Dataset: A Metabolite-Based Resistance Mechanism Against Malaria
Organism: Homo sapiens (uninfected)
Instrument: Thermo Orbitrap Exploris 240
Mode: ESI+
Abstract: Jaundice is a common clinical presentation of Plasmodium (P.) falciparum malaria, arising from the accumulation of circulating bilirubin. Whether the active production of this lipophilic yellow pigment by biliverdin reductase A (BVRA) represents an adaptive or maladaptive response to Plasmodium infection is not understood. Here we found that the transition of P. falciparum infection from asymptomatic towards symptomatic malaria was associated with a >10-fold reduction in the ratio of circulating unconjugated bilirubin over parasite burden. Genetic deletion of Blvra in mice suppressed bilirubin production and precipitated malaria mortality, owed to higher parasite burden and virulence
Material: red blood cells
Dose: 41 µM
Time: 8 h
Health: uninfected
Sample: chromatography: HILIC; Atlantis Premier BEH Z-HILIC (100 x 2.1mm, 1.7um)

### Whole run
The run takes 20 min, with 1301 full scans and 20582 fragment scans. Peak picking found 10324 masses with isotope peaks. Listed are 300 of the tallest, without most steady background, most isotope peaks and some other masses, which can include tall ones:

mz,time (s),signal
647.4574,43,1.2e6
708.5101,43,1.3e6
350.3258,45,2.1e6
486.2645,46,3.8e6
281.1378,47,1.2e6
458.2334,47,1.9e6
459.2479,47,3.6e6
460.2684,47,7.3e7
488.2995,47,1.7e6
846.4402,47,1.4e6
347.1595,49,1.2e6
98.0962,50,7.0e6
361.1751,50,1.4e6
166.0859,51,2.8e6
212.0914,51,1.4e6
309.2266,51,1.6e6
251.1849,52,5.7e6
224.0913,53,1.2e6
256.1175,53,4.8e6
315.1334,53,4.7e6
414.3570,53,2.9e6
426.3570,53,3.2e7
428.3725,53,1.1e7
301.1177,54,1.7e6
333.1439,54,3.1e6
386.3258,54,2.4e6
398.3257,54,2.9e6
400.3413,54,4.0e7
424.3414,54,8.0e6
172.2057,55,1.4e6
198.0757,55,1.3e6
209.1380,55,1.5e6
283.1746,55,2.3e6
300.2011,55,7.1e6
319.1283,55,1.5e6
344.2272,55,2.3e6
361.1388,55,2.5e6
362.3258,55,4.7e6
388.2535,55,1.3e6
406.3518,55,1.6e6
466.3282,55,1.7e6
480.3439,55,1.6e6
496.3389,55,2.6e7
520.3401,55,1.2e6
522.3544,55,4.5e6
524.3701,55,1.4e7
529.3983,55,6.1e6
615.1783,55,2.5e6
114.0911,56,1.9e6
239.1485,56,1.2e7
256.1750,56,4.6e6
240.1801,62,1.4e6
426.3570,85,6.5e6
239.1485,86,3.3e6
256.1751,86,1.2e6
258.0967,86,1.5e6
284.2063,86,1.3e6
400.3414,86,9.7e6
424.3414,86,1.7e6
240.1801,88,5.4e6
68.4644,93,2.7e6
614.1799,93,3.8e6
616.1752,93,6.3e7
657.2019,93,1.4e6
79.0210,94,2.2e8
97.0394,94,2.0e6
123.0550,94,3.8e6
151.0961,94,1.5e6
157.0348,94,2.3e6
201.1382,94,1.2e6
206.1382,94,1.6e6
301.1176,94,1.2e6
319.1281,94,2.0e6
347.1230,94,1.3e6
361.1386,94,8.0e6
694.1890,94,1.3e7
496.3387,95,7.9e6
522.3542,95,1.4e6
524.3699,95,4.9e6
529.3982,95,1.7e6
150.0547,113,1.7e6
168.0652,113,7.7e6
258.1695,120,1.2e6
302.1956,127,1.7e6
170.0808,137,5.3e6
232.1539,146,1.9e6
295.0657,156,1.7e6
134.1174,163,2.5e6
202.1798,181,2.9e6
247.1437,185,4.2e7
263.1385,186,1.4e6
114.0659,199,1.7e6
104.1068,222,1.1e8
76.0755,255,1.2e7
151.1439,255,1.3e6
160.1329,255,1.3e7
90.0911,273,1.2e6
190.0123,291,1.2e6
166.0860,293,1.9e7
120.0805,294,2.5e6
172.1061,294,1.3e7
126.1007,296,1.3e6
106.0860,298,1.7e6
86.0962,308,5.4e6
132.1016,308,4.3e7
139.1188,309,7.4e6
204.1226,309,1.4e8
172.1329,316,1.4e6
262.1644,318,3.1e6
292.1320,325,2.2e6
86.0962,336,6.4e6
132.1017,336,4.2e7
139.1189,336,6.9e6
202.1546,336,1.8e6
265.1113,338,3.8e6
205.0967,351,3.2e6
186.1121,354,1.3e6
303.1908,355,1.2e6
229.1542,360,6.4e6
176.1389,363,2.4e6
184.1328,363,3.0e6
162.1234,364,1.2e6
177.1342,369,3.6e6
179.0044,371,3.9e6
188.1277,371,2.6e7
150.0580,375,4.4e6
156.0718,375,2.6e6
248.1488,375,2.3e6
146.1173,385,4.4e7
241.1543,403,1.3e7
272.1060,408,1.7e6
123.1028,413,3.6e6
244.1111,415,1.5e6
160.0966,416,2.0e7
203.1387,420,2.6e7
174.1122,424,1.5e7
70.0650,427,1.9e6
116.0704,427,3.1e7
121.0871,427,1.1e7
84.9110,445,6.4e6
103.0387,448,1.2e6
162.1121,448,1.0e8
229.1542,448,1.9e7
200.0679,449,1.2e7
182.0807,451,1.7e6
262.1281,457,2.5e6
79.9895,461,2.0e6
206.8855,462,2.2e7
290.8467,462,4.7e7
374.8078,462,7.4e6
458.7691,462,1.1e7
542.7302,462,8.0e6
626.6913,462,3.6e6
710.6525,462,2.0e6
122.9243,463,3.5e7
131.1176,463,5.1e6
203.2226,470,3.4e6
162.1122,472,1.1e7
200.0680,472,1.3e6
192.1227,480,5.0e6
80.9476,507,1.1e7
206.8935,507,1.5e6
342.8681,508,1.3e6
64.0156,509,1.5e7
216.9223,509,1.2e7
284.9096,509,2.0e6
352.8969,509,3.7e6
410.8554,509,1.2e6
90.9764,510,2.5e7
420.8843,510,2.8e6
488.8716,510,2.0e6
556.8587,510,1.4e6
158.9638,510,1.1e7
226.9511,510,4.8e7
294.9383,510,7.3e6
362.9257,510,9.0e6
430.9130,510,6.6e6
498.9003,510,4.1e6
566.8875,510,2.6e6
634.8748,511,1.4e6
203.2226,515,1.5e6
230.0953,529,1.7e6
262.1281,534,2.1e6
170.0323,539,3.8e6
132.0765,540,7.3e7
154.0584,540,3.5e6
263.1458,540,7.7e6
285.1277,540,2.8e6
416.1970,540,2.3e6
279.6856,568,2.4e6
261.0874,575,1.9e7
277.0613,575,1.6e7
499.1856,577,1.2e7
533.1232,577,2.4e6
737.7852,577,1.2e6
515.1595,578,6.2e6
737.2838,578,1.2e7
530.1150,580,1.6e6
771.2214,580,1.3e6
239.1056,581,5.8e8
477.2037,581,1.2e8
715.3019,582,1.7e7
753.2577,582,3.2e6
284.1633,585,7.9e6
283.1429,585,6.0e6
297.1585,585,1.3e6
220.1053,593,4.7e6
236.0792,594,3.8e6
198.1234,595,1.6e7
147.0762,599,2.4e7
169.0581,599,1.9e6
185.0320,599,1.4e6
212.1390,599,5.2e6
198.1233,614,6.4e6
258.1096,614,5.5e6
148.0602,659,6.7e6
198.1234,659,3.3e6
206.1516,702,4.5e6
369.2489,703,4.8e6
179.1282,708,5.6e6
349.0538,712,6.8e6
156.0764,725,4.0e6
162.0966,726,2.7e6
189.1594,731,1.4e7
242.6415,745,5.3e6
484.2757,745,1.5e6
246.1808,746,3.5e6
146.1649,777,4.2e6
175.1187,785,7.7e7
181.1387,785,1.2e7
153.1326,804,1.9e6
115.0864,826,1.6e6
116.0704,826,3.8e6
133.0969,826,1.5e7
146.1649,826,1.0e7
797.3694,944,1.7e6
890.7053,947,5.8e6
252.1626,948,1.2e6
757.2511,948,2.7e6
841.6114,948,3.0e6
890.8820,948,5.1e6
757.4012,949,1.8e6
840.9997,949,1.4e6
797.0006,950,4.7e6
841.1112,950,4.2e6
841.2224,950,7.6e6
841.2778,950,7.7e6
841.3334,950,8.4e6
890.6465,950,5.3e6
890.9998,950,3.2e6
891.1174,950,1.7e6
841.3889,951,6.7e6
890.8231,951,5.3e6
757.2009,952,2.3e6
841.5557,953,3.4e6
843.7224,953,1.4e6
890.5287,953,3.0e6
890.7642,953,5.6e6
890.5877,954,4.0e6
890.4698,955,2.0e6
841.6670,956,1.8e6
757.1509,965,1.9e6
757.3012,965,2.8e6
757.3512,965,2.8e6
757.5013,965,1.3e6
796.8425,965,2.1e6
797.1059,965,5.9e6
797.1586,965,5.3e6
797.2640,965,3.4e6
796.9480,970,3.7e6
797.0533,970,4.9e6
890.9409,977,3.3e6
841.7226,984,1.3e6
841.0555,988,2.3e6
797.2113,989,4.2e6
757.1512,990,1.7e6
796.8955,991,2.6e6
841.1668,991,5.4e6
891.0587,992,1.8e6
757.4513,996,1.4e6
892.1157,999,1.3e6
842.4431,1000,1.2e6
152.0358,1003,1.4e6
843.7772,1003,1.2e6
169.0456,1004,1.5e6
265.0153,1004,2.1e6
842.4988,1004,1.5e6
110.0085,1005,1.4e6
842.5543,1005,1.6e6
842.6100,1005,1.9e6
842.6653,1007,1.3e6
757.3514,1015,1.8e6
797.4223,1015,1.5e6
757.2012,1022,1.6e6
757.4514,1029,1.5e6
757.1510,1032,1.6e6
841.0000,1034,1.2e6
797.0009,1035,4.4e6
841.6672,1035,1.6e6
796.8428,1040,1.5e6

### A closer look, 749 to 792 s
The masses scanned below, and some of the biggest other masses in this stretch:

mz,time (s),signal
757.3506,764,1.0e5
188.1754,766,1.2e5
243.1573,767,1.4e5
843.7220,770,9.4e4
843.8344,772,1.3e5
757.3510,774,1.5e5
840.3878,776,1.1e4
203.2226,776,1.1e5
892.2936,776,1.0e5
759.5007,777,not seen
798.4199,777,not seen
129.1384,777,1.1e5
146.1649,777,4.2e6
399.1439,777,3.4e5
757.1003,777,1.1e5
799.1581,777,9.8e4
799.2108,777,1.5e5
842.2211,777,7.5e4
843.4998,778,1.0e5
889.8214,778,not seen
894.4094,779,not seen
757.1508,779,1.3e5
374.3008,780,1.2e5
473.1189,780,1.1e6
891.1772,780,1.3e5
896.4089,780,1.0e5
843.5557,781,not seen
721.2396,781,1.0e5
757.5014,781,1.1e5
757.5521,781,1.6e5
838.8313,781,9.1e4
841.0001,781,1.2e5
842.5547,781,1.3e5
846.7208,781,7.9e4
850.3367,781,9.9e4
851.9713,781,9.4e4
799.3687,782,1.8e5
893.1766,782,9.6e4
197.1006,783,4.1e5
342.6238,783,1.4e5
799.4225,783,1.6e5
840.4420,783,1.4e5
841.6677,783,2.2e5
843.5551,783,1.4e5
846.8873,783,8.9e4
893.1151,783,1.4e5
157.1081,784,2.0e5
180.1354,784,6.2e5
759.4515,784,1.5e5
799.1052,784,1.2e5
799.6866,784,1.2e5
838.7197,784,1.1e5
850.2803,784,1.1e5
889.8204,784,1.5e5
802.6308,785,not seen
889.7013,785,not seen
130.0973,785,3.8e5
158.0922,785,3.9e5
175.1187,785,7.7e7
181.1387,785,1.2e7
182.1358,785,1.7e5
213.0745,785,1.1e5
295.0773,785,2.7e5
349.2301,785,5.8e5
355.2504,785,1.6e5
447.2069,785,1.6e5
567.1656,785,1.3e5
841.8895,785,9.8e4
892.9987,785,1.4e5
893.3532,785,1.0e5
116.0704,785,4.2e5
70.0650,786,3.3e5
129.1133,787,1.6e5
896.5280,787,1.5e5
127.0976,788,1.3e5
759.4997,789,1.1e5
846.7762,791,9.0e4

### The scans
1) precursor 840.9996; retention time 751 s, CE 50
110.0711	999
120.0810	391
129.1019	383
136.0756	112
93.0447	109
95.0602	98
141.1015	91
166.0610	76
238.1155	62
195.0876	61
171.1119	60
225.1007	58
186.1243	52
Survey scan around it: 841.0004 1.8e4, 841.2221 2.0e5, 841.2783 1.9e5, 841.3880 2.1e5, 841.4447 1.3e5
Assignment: By mass alone: 136.0756 C8H10NO+, 129.1019 C6H13N2O+, 120.0810 C8H10N+, 110.0711 C5H8N3+, 95.0602 C5H7N2+, 93.0447 C5H5N2+. Possible markers: 120.0810 (phenylalanine immonium), 110.0711 (histidine immonium). No formula scored well. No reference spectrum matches. The spectrum may be mixed.

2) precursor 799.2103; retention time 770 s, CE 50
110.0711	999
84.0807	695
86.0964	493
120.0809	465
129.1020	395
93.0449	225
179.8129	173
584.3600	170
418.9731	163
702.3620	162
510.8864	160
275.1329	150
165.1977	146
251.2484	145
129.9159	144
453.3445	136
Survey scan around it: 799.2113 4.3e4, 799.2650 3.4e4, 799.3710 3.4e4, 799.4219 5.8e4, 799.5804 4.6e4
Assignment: By mass alone: 129.1020 C6H13N2O+, 120.0809 C8H10N+, 110.0711 C5H8N3+, 93.0449 C5H5N2+, 86.0964 C5H12N+, 84.0807 C5H10N+. Possible markers: 120.0809 (phenylalanine immonium), 110.0711 (histidine immonium), 86.0964 (leucine or isoleucine immonium). No formula scored well. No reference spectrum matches. The spectrum may be mixed.

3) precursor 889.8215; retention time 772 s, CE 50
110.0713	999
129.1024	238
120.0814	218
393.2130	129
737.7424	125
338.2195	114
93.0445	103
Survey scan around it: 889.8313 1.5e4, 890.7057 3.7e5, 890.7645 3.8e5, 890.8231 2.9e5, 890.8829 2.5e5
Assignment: By mass alone: 129.1024 C6H13N2O+, 110.0713 C5H8N3+, 93.0445 C5H5N2+. Possible markers: 110.0713 (histidine immonium). No formula scored well. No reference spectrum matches.

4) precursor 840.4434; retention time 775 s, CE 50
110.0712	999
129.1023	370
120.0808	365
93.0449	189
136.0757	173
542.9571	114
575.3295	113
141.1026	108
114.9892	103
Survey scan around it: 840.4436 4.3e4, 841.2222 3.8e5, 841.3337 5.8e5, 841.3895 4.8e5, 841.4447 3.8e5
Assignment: By mass alone: 136.0757 C8H10NO+, 129.1023 C6H13N2O+, 120.0808 C8H10N+, 110.0712 C5H8N3+, 93.0449 C5H5N2+. Possible markers: 136.0757 (tyrosine immonium), 120.0808 (phenylalanine immonium), 110.0712 (histidine immonium). No formula scored well. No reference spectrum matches. The spectrum may be mixed.

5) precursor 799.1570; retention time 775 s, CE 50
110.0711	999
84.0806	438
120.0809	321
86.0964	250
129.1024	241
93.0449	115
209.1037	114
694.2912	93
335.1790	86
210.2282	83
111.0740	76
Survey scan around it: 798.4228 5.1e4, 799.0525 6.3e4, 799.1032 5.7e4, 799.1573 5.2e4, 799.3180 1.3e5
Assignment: By mass alone: 129.1024 C6H13N2O+, 120.0809 C8H10N+, 110.0711 C5H8N3+, 93.0449 C5H5N2+, 86.0964 C5H12N+, 84.0806 C5H10N+. Possible markers: 120.0809 (phenylalanine immonium), 110.0711 (histidine immonium), 86.0964 (leucine or isoleucine immonium). No formula scored well. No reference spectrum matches. The spectrum may be mixed.

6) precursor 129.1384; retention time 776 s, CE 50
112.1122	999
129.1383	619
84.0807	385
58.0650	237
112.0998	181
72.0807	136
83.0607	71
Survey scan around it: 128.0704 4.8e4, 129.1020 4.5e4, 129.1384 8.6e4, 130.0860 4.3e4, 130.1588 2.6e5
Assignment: The ion is C7H17N2+. (p = 1.00). Likely class: Organonitrogen compounds. May be an in-source fragment.
Peak formulas, by exact mass:
  129.1383 C7H17N2+ precursor
  112.1122 C7H14N+ (loss of NH3)
  84.0807 C5H10N+ (loss of C2H7N)
  72.0807 C4H10N+ (loss of C3H7N)
  58.0650 C3H8N+ (loss of C4H9N)

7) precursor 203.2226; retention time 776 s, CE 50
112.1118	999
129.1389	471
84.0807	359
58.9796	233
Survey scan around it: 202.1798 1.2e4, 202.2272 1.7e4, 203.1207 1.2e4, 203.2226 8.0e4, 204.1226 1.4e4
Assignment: C10H27N4+; most likely C10H26N4 as [M+H]+. No structure assigned. Much of the strong signal is not assigned to this ion.

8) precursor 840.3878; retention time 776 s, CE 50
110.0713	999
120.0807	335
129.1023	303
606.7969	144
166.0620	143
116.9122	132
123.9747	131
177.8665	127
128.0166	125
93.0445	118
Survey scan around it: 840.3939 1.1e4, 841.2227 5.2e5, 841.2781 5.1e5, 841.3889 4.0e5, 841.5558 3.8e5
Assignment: By mass alone: 129.1023 C6H13N2O+, 120.0807 C8H10N+, 110.0713 C5H8N3+, 93.0445 C5H5N2+. Possible markers: 120.0807 (phenylalanine immonium), 110.0713 (histidine immonium). No formula scored well. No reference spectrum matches. The spectrum may be mixed.

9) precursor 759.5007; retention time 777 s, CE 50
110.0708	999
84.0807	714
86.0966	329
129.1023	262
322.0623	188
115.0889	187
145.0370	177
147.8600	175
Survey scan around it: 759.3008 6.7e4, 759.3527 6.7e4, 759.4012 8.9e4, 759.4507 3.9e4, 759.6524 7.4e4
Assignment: By mass alone: 129.1023 C6H13N2O+, 110.0708 C5H8N3+, 86.0966 C5H12N+, 84.0807 C5H10N+. Possible markers: 110.0708 (histidine immonium), 86.0966 (leucine or isoleucine immonium), 84.0807 (lysine or pipecolate immonium). No formula scored well. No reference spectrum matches.

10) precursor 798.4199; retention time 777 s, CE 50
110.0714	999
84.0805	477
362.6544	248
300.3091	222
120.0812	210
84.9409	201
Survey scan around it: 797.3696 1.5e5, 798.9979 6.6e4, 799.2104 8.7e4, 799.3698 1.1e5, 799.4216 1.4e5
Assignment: By mass alone: 110.0714 C5H8N3+, 84.0805 C5H10N+. Possible markers: 110.0714 (histidine immonium), 84.0805 (lysine or pipecolate immonium). No formula scored well. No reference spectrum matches.

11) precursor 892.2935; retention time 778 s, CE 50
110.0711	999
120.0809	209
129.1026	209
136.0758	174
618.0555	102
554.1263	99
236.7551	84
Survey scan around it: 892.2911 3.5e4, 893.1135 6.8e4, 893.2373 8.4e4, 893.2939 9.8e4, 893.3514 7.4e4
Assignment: By mass alone: 136.0758 C8H10NO+, 120.0809 C8H10N+, 110.0711 C5H8N3+. Possible markers: 136.0758 (tyrosine immonium), 120.0809 (phenylalanine immonium), 110.0711 (histidine immonium). No formula scored well. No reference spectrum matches. The spectrum may be mixed.

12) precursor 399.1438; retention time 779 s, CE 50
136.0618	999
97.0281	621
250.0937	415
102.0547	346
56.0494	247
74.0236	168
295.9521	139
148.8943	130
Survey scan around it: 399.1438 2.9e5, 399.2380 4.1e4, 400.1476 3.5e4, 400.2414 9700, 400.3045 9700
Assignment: Neutral formula C15H22N6O5S ([M+H]+); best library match S-adenosyl-L-methionine, SMILES C[S+](CCC(N)C(=O)[O-])CC1OC(n2cnc3c(N)ncnc32)C(O)C1O. Compound class: Nucleosides, nucleotides, and analogues / 5-deoxyribonucleosides.
Peak formulas, by exact mass:
  250.0937 C10H12N5O3+ (piece *CC1OC(n2cnc3c(N)ncnc32)C(O)C1O)
  136.0618 C5H6N5+ protonated adenine
  102.0547 C4H8NO2+
  97.0281 C5H5O2+
  56.0494 C3H6N+

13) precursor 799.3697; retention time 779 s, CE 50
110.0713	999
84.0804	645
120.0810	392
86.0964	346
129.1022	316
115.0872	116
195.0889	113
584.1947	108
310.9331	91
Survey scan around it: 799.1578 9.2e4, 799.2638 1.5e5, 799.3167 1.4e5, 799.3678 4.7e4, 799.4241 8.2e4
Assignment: By mass alone: 129.1022 C6H13N2O+, 120.0810 C8H10N+, 110.0713 C5H8N3+, 86.0964 C5H12N+, 84.0804 C5H10N+. Possible markers: 120.0810 (phenylalanine immonium), 110.0713 (histidine immonium), 86.0964 (leucine or isoleucine immonium). No formula scored well. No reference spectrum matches. The spectrum may be mixed.

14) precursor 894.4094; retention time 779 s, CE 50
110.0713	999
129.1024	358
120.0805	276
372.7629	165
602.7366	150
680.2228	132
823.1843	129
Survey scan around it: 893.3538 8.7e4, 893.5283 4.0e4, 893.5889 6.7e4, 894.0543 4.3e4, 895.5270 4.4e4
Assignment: By mass alone: 129.1024 C6H13N2O+, 120.0805 C8H10N+, 110.0713 C5H8N3+. Possible markers: 120.0805 (phenylalanine immonium), 110.0713 (histidine immonium). No formula scored well. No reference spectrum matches.

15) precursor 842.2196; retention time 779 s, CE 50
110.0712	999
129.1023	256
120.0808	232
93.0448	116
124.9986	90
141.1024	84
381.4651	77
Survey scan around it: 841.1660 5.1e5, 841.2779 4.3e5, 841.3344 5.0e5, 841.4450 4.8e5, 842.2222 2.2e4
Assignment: By mass alone: 141.1024 C7H13N2O+, 129.1023 C6H13N2O+, 120.0808 C8H10N+, 110.0712 C5H8N3+, 93.0448 C5H5N2+. Possible markers: 120.0808 (phenylalanine immonium), 110.0712 (histidine immonium). No formula scored well. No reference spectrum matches. The spectrum may be mixed.

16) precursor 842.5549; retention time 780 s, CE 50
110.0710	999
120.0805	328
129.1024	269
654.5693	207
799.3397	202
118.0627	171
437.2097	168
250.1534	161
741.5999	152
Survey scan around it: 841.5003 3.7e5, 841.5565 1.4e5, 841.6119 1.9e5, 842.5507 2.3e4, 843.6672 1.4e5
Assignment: By mass alone: 129.1024 C6H13N2O+, 120.0805 C8H10N+, 110.0710 C5H8N3+. Possible markers: 120.0805 (phenylalanine immonium), 110.0710 (histidine immonium). No formula scored well. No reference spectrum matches. The spectrum may be mixed.

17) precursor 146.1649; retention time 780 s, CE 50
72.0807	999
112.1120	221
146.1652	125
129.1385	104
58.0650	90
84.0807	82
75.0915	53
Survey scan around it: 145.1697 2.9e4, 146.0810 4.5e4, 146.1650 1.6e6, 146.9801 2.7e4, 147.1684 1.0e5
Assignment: Neutral formula C7H19N3 ([M+H]+); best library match spermidine, SMILES NCCCCNCCCN. No standard was run, so an isomer is possible. Compound class: Organic nitrogen compounds > Organonitrogen compounds.
Peak formulas, by exact mass:
  146.1652 C7H20N3+ precursor
  129.1385 C7H17N2+ (loss of NH3)
  75.0915 C3H11N2+ (loss of C4H9N)
  72.0807 C4H10N+ (piece *CCCCN)
  58.0650 C3H8N+ (loss of C4H12N2)

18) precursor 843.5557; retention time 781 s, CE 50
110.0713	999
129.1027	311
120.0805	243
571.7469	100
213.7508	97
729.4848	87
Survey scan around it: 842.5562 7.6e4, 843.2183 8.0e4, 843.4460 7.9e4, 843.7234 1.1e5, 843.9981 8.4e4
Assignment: By mass alone: 120.0805 C8H10N+, 110.0713 C5H8N3+. Possible markers: 120.0805 (phenylalanine immonium), 110.0713 (histidine immonium). No formula scored well. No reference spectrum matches.

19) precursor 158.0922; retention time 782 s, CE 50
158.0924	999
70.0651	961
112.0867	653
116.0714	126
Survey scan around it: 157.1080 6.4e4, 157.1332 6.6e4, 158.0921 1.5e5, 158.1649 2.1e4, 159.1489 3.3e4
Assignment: C6H12N3O2+; most likely C6H11N3O2 as [M+H]+. No structure assigned. (p = 0.97). Likely class: Carboxylic acids and derivatives.
Peak formulas, by exact mass:
  158.0924 C6H12N3O2+ precursor
  116.0714 C5H10NO2+ (loss of CH2N2)
  112.0867 C5H10N3+ (loss of CH2O2)
  70.0651 C4H8N+ (loss of C2H4N2O2)
Chance of each structure for C6H11N3O2 [M+H]+:
  2-amino-5-(cyanoamino)pentanoic acid, N#CNCCCC(N)C(=O)O (0.30)
  NC1=NCCCC(C(=O)O)N1 (0.23)
  2-amino-2-(propyliminomethylimino)acetic acid, CCCN=CN=C(N)C(=O)O (0.04)
  something else (0.43)

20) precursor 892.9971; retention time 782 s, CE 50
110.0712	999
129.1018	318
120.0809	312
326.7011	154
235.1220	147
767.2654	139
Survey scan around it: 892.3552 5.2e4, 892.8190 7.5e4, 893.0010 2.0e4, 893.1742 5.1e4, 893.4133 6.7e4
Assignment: By mass alone: 129.1018 C6H13N2O+, 120.0809 C8H10N+, 110.0712 C5H8N3+. Possible markers: 120.0809 (phenylalanine immonium), 110.0712 (histidine immonium). No formula scored well. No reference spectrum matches. The spectrum may be mixed.

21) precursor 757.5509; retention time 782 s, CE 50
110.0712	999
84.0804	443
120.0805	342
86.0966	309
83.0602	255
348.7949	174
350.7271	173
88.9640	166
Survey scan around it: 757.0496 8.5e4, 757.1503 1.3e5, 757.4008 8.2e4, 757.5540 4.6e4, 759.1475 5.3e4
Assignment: By mass alone: 120.0805 C8H10N+, 110.0712 C5H8N3+, 86.0966 C5H12N+, 84.0804 C5H10N+, 83.0602 C4H7N2+. Possible markers: 120.0805 (phenylalanine immonium), 110.0712 (histidine immonium), 86.0966 (leucine or isoleucine immonium). No formula scored well. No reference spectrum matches. The spectrum may be mixed.

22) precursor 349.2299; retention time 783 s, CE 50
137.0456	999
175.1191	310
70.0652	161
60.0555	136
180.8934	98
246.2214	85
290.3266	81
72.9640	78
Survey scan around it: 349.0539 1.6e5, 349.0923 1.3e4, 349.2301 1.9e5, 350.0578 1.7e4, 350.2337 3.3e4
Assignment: The ion is C12H29N8O4+. (p = 0.98). Likely class: Carboxylic acids and derivatives.
Peak formulas, by exact mass:
  175.1191 C6H15N4O2+
  137.0456 C5H5N4O+
  70.0652 C4H8N+

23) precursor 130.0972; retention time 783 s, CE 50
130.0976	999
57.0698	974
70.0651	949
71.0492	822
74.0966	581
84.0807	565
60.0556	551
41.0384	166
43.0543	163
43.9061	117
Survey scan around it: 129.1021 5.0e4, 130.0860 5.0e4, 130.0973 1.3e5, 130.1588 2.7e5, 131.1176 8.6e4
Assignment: The ion is C5H12N3O+. May be an in-source fragment. (p = 0.98).
Peak formulas, by exact mass:
  130.0976 C5H12N3O+ precursor
  74.0966 C4H12N+ (loss of CN2O)
  71.0492 C4H7O+ (loss of CH5N3)
  70.0651 C4H8N+ (loss of CH4N2O)
  57.0698 C4H9+ (loss of CH3N3O)
  43.0543 C3H7+ (loss of C2H5N3O)
  41.0384 C3H5+ (loss of C2H7N3O)

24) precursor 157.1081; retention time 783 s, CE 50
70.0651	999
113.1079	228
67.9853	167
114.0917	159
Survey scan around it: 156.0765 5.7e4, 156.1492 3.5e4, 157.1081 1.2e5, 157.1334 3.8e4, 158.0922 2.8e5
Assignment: C6H13N4O+; most likely C6H12N4O as [M+H]+. No structure assigned. (p = 0.90).
Peak formulas, by exact mass:
  70.0651 C4H8N+ (loss of C2H5N3O)

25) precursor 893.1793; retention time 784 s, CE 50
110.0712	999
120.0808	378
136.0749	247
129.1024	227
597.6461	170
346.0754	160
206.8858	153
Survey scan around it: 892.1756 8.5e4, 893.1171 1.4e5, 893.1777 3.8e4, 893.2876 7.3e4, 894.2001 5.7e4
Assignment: By mass alone: 129.1024 C6H13N2O+, 120.0808 C8H10N+, 110.0712 C5H8N3+. Possible markers: 120.0808 (phenylalanine immonium), 110.0712 (histidine immonium). No formula scored well. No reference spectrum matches. The spectrum may be mixed.

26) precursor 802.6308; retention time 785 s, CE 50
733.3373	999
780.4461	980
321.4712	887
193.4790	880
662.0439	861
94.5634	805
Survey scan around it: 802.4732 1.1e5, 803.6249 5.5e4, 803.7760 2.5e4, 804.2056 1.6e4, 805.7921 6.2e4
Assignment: Ion formula probably C45H89NO8P+. Much of the strong signal is not assigned to this ion.

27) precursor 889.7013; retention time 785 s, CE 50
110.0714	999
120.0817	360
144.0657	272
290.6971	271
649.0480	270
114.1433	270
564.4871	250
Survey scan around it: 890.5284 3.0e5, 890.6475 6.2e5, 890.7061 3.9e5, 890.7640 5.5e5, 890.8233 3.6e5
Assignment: By mass alone: 144.0657 C6H10NO3+, 110.0714 C5H8N3+. Possible markers: 110.0714 (histidine immonium). No formula scored well. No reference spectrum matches.

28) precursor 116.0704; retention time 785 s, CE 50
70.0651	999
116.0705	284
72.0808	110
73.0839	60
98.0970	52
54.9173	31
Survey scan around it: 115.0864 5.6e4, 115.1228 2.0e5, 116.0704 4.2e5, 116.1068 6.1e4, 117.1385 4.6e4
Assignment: The ion is C5H10NO2+. (p = 1.00). Likely class: Carboxylic acids and derivatives. May be an in-source fragment.
Peak formulas, by exact mass:
  116.0705 C5H10NO2+ precursor
  72.0808 C4H10N+ (loss of CO2)
  70.0651 C4H8N+ (loss of CH2O2)

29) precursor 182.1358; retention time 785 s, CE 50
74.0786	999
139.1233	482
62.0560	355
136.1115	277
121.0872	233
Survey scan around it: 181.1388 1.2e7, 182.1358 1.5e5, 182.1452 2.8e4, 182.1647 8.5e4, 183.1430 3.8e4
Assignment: No formula scored well. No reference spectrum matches.

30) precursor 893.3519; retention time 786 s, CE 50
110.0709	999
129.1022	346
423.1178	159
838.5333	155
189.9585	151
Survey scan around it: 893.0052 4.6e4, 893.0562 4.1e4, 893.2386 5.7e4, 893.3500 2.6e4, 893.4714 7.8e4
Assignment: By mass alone: 129.1022 C6H13N2O+, 110.0709 C5H8N3+. Possible markers: 110.0709 (histidine immonium). No formula scored well. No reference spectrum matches. The spectrum may be mixed.

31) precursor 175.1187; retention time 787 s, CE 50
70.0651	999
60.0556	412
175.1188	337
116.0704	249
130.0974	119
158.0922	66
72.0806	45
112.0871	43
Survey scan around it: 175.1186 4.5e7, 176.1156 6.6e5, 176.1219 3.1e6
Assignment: C6H14N4O2, seen as [M+H]+. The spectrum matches Arginine, C(=O)(O)C(N)CCCNC(=N)N (MSI level 2). Compound class: Organic acids and derivatives / Carboxylic acids and derivatives.
Peak formulas, by exact mass:
  175.1188 C6H15N4O2+ precursor
  158.0922 C6H12N3O2+ (loss of NH3)
  130.0974 C5H12N3O+ (loss of CH3NO)
  116.0704 C5H10NO2+ (piece *CCCC(N)C(=O)O)
  112.0871 C5H10N3+ (loss of CH5NO2)
  72.0806 C4H10N+
  70.0651 C4H8N+

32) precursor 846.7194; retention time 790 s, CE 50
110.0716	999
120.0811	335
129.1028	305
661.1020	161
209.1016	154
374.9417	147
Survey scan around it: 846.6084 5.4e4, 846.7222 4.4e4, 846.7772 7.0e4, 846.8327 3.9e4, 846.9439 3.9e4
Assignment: By mass alone: 120.0811 C8H10N+, 110.0716 C5H8N3+. Possible markers: 120.0811 (phenylalanine immonium), 110.0716 (histidine immonium). No formula scored well. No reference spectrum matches. The spectrum may be mixed.

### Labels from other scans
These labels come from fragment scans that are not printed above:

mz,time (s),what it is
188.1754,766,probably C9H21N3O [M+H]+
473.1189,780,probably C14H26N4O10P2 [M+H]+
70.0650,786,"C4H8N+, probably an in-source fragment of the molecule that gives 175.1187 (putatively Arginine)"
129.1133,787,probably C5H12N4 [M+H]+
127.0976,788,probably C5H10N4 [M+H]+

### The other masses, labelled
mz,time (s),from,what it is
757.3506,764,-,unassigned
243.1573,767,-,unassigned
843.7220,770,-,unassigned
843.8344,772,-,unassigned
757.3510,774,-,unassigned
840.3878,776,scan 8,unassigned
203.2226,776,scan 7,probably C10H26N4 [M+H]+ (the spectrum may be mixed)
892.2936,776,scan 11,unassigned
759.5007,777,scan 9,unassigned
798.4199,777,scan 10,unassigned
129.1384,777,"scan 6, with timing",probably [M+H-NH3]+ of the molecule that gives 146.1649 (putatively spermidine)
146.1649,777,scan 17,"putatively spermidine, C7H19N3 [M+H]+"
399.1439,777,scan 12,"putatively S-adenosyl-L-methionine, C15H22N6O5S [M+H]+"
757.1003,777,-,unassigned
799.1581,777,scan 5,unassigned
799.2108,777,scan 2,unassigned
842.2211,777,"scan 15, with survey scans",probably an isotope peak of 841.7228
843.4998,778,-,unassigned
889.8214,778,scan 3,unassigned
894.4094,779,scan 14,unassigned
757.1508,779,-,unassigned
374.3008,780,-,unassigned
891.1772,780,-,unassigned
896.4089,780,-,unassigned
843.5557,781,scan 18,unassigned
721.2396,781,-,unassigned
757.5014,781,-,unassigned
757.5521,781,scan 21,unassigned
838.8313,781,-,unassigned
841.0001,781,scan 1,unassigned
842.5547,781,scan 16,unassigned
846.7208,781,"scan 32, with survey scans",probably an isotope peak of 846.3851
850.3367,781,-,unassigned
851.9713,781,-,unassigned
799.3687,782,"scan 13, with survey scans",probably an isotope peak of 797.3695
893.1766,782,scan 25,unassigned
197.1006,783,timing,probably [M+Na]+ of the molecule that gives 175.1187 (putatively Arginine)
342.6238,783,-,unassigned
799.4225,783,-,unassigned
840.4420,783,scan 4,unassigned
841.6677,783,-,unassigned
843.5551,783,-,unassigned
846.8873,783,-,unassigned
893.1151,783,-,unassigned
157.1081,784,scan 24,probably C6H12N4O [M+H]+
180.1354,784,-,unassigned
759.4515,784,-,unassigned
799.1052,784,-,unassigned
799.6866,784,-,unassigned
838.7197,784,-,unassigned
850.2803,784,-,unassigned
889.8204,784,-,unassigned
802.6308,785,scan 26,"tentatively C45H89NO8P+ (the spectrum may be mixed) (not in the survey scan, so doubtful)"
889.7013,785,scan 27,unassigned
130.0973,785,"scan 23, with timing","C5H12N3O+, probably an in-source fragment of the molecule that gives 175.1187 (putatively Arginine)"
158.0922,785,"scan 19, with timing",probably [M+H-NH3]+ of the molecule that gives 175.1187 (putatively Arginine)
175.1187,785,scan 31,"putatively Arginine, C6H14N4O2 [M+H]+"
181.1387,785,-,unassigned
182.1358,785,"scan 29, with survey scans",probably an isotope peak of 181.1387
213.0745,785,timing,probably [M+K]+ of the molecule that gives 175.1187 (putatively Arginine)
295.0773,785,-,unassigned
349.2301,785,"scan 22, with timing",probably [2M+H]+ of the molecule that gives 175.1187 (putatively Arginine)
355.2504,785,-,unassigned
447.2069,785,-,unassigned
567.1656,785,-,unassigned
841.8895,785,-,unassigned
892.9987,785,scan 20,unassigned
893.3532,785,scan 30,unassigned
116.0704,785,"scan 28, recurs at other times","C5H10NO2+ (perhaps background, or a peak's tail)"
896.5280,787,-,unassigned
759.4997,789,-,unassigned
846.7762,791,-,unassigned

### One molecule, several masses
- At 777 s, 2 masses probably come from one molecule, putatively spermidine (C7H19N3): 146.1649 [M+H]+ and 129.1384 [M+H-NH3]+.
- At 785 s, 7 masses probably come from one molecule, putatively Arginine (C6H14N4O2): 175.1187 [M+H]+, 197.1006 [M+Na]+, 213.0745 [M+K]+, 349.2301 [2M+H]+, 158.0922 [M+H-NH3]+, 70.0650 fragment and 130.0973 fragment.